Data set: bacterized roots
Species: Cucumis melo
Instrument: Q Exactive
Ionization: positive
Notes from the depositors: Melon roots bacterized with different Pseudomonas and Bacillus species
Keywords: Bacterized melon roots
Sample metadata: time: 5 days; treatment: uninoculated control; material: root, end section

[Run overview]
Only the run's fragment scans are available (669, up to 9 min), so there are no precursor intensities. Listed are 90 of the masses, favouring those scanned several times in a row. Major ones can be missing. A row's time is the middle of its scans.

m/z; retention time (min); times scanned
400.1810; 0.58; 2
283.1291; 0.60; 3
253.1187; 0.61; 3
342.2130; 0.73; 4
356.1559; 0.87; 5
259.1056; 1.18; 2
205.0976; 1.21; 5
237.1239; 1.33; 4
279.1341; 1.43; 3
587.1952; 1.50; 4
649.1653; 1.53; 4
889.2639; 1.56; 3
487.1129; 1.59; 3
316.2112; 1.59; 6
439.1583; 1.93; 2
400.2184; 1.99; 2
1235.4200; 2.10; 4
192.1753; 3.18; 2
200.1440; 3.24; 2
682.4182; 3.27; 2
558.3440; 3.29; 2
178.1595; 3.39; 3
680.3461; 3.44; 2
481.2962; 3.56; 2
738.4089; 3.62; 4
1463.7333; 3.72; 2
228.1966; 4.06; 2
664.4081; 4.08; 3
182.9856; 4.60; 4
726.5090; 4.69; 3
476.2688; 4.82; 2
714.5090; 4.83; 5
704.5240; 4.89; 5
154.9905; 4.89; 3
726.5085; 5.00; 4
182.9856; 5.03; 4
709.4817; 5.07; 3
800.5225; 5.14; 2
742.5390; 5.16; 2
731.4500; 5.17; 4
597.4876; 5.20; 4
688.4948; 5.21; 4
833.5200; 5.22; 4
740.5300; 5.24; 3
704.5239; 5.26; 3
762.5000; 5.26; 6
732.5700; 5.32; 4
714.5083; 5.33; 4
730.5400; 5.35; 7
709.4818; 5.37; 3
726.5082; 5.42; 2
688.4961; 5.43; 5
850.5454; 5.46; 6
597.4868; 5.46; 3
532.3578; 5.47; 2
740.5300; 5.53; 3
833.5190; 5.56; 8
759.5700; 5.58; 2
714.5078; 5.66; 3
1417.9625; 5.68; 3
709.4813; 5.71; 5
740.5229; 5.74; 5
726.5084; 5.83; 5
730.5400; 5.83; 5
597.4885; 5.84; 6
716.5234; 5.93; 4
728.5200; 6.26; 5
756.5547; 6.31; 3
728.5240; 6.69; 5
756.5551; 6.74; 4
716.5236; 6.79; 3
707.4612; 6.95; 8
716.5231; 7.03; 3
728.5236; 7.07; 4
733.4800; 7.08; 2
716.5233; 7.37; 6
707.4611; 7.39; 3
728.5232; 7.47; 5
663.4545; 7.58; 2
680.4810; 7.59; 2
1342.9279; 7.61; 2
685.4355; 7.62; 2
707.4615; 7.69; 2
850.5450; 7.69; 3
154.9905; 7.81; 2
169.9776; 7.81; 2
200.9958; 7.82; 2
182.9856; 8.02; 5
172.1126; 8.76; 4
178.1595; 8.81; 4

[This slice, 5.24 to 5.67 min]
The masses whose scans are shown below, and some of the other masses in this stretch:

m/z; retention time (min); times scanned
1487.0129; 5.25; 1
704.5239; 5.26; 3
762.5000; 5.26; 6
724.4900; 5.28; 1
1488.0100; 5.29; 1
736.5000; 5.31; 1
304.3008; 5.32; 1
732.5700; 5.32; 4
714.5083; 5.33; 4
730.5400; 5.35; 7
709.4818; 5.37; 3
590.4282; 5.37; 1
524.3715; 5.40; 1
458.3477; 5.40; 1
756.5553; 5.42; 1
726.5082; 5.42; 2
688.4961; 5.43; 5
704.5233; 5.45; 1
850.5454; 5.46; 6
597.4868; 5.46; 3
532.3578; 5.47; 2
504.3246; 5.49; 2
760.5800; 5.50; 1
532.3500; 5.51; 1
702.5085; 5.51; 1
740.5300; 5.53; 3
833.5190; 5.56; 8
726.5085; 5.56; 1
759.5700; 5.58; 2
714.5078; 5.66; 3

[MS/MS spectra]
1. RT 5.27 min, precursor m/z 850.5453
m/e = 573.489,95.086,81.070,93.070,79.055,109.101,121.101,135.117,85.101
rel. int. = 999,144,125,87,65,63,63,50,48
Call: Level 3: PI 34:3 | C43H77O13P | [M+NH4]+. Sum composition; the individual chains are not resolved.
Peak assignments:
573.489: C37H65O4+
135.117: C10H15+
121.101: C9H13+
109.101: C8H13+
95.086: C7H11+
93.070: C7H9+
85.101: C6H13+
81.070: C6H9+
79.055: C6H7+

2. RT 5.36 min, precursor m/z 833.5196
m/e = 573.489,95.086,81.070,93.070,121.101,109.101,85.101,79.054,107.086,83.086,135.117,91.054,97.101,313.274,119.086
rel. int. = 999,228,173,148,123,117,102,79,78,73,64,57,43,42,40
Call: C43H78O13P+; most likely C43H77O13P as [M+H]+. No structure assigned. Confidence 0.99. Likely class: Glycerophospholipids.
Peak assignments:
573.489: C37H65O4+
313.274: C19H37O3+
135.117: C10H15+
121.101: C9H13+
119.086: C9H11+
109.101: C8H13+
107.086: C8H11+
97.101: C7H13+
95.086: C7H11+
93.070: C7H9+
91.054: C7H7+
85.101: C6H13+
83.086: C6H11+
81.070: C6H9+
79.054: C6H7+

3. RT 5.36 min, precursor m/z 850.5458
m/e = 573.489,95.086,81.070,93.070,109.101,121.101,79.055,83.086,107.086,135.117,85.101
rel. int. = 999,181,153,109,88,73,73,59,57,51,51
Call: Fragments are those of a phosphatidylinositol. Mass fits PI 34:3, C43H77O13P, as [M+NH4]+.
Peak assignments:
573.489: C37H65O4+
135.117: C10H15+
121.101: C9H13+
109.101: C8H13+
107.086: C8H11+
95.086: C7H11+
93.070: C7H9+
85.101: C6H13+
83.086: C6H11+
81.070: C6H9+
79.055: C6H7+

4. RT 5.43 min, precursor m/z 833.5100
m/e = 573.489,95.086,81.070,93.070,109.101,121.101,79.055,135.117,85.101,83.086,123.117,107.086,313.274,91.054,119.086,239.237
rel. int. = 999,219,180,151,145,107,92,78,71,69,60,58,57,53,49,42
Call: By mass alone: 135.117 C10H15+, 123.117 C9H15+, 121.101 C9H13+, 109.101 C8H13+, 107.086 C8H11+, 95.086 C7H11+, 93.070 C7H9+, 91.054 C7H7+, 85.101 C6H13+, 83.086 C6H11+, 81.070 C6H9+, 79.055 C6H7+. No confident formula. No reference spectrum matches.

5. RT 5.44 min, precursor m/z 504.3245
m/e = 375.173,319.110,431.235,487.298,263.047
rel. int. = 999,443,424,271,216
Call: Tentatively CC(C)(C)c1cc2c(c(C(C)(C)C)c1)OP(=O)(O)Oc1c(cc(C(C)(C)C)cc1C(C)(C)C)C2 (C29H43O4P, [M+NH4]+). Confidence 0.63.
Possible structures for C29H43O4P [M+NH4]+ (probability):
CC(C)(C)c1cc2c(c(C(C)(C)C)c1)OP(=O)(O)Oc1c(cc(C(C)(C)C)cc1C(C)(C)C)C2 (63%)
none of these (37%)
Peak assignments:
487.298: C29H44O4P+
431.235: C25H36O4P+
375.173: C21H28O4P+
319.110: C17H20O4P+
263.047: C13H12O4P+

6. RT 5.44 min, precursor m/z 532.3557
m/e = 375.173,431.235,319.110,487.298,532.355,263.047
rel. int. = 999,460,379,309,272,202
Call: Tentative composition C31H48NO6+. What was isolated is the M+2 isotope of that ion.

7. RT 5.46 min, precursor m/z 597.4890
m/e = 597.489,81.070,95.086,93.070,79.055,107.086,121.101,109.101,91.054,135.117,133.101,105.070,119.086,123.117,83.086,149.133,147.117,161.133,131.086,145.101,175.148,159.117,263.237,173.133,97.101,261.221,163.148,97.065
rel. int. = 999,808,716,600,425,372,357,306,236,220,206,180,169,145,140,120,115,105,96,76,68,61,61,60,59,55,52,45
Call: The ion is C39H65O4+. Confidence 1.00. Likely class: Glycerolipids.
Peak assignments:
597.489: C39H65O4+ (precursor)
263.237: C18H31O+
261.221: C18H29O+
175.148: C13H19+
173.133: C13H17+
163.148: C12H19+
161.133: C12H17+
159.117: C12H15+
149.133: C11H17+
147.117: C11H15+
145.101: C11H13+
135.117: C10H15+
133.101: C10H13+
131.086: C10H11+
123.117: C9H15+
121.101: C9H13+
119.086: C9H11+
109.101: C8H13+
107.086: C8H11+
105.070: C8H9+
97.101: C7H13+
97.065: C6H9O+
95.086: C7H11+
93.070: C7H9+
91.054: C7H7+
83.086: C6H11+
81.070: C6H9+
79.055: C6H7+

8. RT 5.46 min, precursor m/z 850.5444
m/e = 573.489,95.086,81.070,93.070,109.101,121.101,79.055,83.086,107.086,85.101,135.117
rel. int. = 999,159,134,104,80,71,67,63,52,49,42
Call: PI 34:3, C43H77O13P, [M+NH4]+; phosphatidylinositol by its class-specific fragments. Only the total of carbons and double bonds is known.
Peak assignments:
573.489: C37H65O4+
135.117: C10H15+
121.101: C9H13+
109.101: C8H13+
107.086: C8H11+
95.086: C7H11+
93.070: C7H9+
85.101: C6H13+
83.086: C6H11+
81.070: C6H9+
79.055: C6H7+

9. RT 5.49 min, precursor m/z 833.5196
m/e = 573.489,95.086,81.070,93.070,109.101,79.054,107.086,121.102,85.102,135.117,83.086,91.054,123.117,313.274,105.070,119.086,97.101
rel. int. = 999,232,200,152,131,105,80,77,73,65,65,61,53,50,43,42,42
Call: C43H78O13P+; most likely C43H77O13P as [M+H]+. No structure assigned. Confidence 0.99. Likely class: Glycerophospholipids.
Peak assignments:
573.489: C37H65O4+
313.274: C19H37O3+
135.117: C10H15+
123.117: C9H15+
121.102: C9H13+
119.086: C9H11+
109.101: C8H13+
107.086: C8H11+
105.070: C8H9+
97.101: C7H13+
95.086: C7H11+
93.070: C7H9+
91.054: C7H7+
85.102: C6H13+
83.086: C6H11+
81.070: C6H9+
79.054: C6H7+

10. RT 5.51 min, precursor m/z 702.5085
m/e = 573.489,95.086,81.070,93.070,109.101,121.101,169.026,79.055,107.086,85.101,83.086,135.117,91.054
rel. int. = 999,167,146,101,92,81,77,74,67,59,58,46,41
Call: The ion is C38H73NO8P+. Confidence 0.99. Likely class: Glycerophospholipids.
Peak assignments:
573.489: C37H65O4+
169.026: C4H10O5P+
135.117: C10H15+
121.101: C9H13+
109.101: C8H13+
107.086: C8H11+
95.086: C7H11+
93.070: C7H9+
91.054: C7H7+
85.101: C6H13+
83.086: C6H11+
81.070: C6H9+
79.055: C6H7+

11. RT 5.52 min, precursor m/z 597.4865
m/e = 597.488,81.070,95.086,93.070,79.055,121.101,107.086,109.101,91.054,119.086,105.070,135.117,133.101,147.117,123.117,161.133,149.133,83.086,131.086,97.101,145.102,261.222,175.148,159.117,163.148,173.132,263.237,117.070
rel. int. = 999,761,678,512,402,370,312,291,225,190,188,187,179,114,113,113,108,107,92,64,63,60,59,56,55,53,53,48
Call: The ion is C39H65O4+. Confidence 1.00. Likely class: Glycerolipids.
Peak assignments:
597.488: C39H65O4+ (precursor)
263.237: C18H31O+
261.222: C18H29O+
175.148: C13H19+
173.132: C13H17+
163.148: C12H19+
161.133: C12H17+
159.117: C12H15+
149.133: C11H17+
147.117: C11H15+
145.102: C11H13+
135.117: C10H15+
133.101: C10H13+
131.086: C10H11+
123.117: C9H15+
121.101: C9H13+
119.086: C9H11+
117.070: C9H9+
109.101: C8H13+
107.086: C8H11+
105.070: C8H9+
97.101: C7H13+
95.086: C7H11+
93.070: C7H9+
91.054: C7H7+
83.086: C6H11+
81.070: C6H9+
79.055: C6H7+

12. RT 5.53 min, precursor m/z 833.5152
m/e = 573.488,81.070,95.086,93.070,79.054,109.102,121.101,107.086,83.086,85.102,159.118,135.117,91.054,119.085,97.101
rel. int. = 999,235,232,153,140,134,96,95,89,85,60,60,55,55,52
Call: C43H78O13P+; most likely C43H77O13P as [M+H]+. No structure assigned. Confidence 0.99. Likely class: Glycerophospholipids.
Peak assignments:
573.488: C37H65O4+
159.118: C12H15+
135.117: C10H15+
121.101: C9H13+
119.085: C9H11+
109.102: C8H13+
107.086: C8H11+
97.101: C7H13+
95.086: C7H11+
93.070: C7H9+
91.054: C7H7+
85.102: C6H13+
83.086: C6H11+
81.070: C6H9+
79.054: C6H7+

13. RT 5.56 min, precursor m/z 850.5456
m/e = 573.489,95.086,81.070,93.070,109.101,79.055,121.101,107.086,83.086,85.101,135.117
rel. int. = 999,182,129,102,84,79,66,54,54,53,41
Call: Fragments are those of a phosphatidylinositol. Mass fits PI 34:3, C43H77O13P, as [M+NH4]+.
Peak assignments:
573.489: C37H65O4+
135.117: C10H15+
121.101: C9H13+
109.101: C8H13+
107.086: C8H11+
95.086: C7H11+
93.070: C7H9+
85.101: C6H13+
83.086: C6H11+
81.070: C6H9+
79.055: C6H7+

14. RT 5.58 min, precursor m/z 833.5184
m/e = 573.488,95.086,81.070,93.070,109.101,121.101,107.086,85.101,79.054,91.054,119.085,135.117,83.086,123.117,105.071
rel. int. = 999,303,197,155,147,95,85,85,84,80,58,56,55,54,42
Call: C43H78O13P+; most likely C43H77O13P as [M+H]+. No structure assigned. Confidence 0.99. Likely class: Glycerophospholipids.
Peak assignments:
573.488: C37H65O4+
135.117: C10H15+
123.117: C9H15+
121.101: C9H13+
119.085: C9H11+
109.101: C8H13+
107.086: C8H11+
105.071: C8H9+
95.086: C7H11+
93.070: C7H9+
91.054: C7H7+
85.101: C6H13+
83.086: C6H11+
81.070: C6H9+
79.054: C6H7+

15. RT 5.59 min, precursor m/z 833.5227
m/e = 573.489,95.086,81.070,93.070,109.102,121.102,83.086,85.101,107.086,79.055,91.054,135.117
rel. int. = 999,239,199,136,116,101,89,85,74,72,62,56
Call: C43H78O13P+; most likely C43H77O13P as [M+H]+. No structure assigned. Confidence 0.99. Likely class: Glycerophospholipids.
Peak assignments:
573.489: C37H65O4+
135.117: C10H15+
121.102: C9H13+
109.102: C8H13+
107.086: C8H11+
95.086: C7H11+
93.070: C7H9+
91.054: C7H7+
85.101: C6H13+
83.086: C6H11+
81.070: C6H9+
79.055: C6H7+

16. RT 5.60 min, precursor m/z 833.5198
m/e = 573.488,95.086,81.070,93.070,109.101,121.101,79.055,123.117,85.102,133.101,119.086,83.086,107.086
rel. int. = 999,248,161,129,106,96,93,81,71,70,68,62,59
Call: C43H78O13P+; most likely C43H77O13P as [M+H]+. No structure assigned. Confidence 0.99. Likely class: Glycerophospholipids.
Peak assignments:
573.488: C37H65O4+
133.101: C10H13+
123.117: C9H15+
121.101: C9H13+
119.086: C9H11+
109.101: C8H13+
107.086: C8H11+
95.086: C7H11+
93.070: C7H9+
85.102: C6H13+
83.086: C6H11+
81.070: C6H9+
79.055: C6H7+

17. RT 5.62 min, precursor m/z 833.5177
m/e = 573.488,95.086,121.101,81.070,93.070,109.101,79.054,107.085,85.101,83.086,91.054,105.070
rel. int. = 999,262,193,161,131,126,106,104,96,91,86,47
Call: C43H78O13P+; most likely C43H77O13P as [M+H]+. No structure assigned. Confidence 0.99. Likely class: Glycerophospholipids.
Peak assignments:
573.488: C37H65O4+
121.101: C9H13+
109.101: C8H13+
107.085: C8H11+
105.070: C8H9+
95.086: C7H11+
93.070: C7H9+
91.054: C7H7+
85.101: C6H13+
83.086: C6H11+
81.070: C6H9+
79.054: C6H7+

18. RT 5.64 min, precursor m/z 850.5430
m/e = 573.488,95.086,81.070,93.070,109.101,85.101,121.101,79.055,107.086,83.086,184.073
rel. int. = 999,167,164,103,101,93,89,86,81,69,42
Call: PI 34:3, C43H77O13P, [M+NH4]+; phosphatidylinositol by its class-specific fragments.
Peak assignments:
573.488: C37H65O4+
121.101: C9H13+
109.101: C8H13+
107.086: C8H11+
95.086: C7H11+
93.070: C7H9+
85.101: C6H13+
83.086: C6H11+
81.070: C6H9+
79.055: C6H7+

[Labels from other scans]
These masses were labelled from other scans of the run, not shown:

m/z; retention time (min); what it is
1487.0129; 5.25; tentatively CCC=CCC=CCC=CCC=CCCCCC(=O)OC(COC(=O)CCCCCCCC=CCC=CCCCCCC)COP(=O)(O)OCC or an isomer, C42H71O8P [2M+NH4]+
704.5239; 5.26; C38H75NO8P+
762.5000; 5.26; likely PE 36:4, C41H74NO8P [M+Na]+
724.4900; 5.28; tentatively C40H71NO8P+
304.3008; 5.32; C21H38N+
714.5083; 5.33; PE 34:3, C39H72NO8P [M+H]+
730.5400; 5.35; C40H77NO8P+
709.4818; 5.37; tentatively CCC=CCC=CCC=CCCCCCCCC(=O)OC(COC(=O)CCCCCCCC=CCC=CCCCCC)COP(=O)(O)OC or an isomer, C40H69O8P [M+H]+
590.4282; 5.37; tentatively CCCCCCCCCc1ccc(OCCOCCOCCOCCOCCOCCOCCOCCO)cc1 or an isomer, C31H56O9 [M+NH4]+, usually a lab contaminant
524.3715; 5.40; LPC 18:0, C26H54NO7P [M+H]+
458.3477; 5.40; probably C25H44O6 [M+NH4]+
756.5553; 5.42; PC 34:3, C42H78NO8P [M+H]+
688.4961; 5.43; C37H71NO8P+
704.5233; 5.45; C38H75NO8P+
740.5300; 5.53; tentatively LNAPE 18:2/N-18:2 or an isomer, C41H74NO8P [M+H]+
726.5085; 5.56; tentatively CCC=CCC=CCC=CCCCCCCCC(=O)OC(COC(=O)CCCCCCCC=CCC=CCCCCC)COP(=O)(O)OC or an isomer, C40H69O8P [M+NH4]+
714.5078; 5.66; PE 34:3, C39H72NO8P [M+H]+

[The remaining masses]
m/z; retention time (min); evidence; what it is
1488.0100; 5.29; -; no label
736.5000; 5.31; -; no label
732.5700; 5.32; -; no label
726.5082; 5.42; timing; probably [M+NH4]+ of the molecule that gives 709.4818 (C40H69O8P)
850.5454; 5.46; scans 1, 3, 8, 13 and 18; PI 34:3, C43H77O13P [M+NH4]+
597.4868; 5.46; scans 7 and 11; C39H65O4+
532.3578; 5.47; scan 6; perhaps an isotope peak of C31H48NO6+
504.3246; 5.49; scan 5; tentatively CC(C)(C)c1cc2c(c(C(C)(C)C)c1)OP(=O)(O)Oc1c(cc(C(C)(C)C)cc1C(C)(C)C)C2, C29H43O4P [M+NH4]+, usually a lab contaminant
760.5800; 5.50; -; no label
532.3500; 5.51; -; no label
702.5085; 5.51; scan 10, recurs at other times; C38H73NO8P+ (perhaps background, or a peak's tail)
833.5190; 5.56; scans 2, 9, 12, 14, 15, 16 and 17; probably C43H77O13P [M+H]+
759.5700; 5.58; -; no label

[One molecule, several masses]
- At 5.37 min, 2 masses probably come from one molecule, tentatively CCC=CCC=CCC=CCCCCCCCC(=O)OC(COC(=O)CCCCCCCC=CCC=CCCCCC)COP(=O)(O)OC or an isomer (C40H69O8P): 709.4818 [M+H]+ and 726.5082 [M+NH4]+.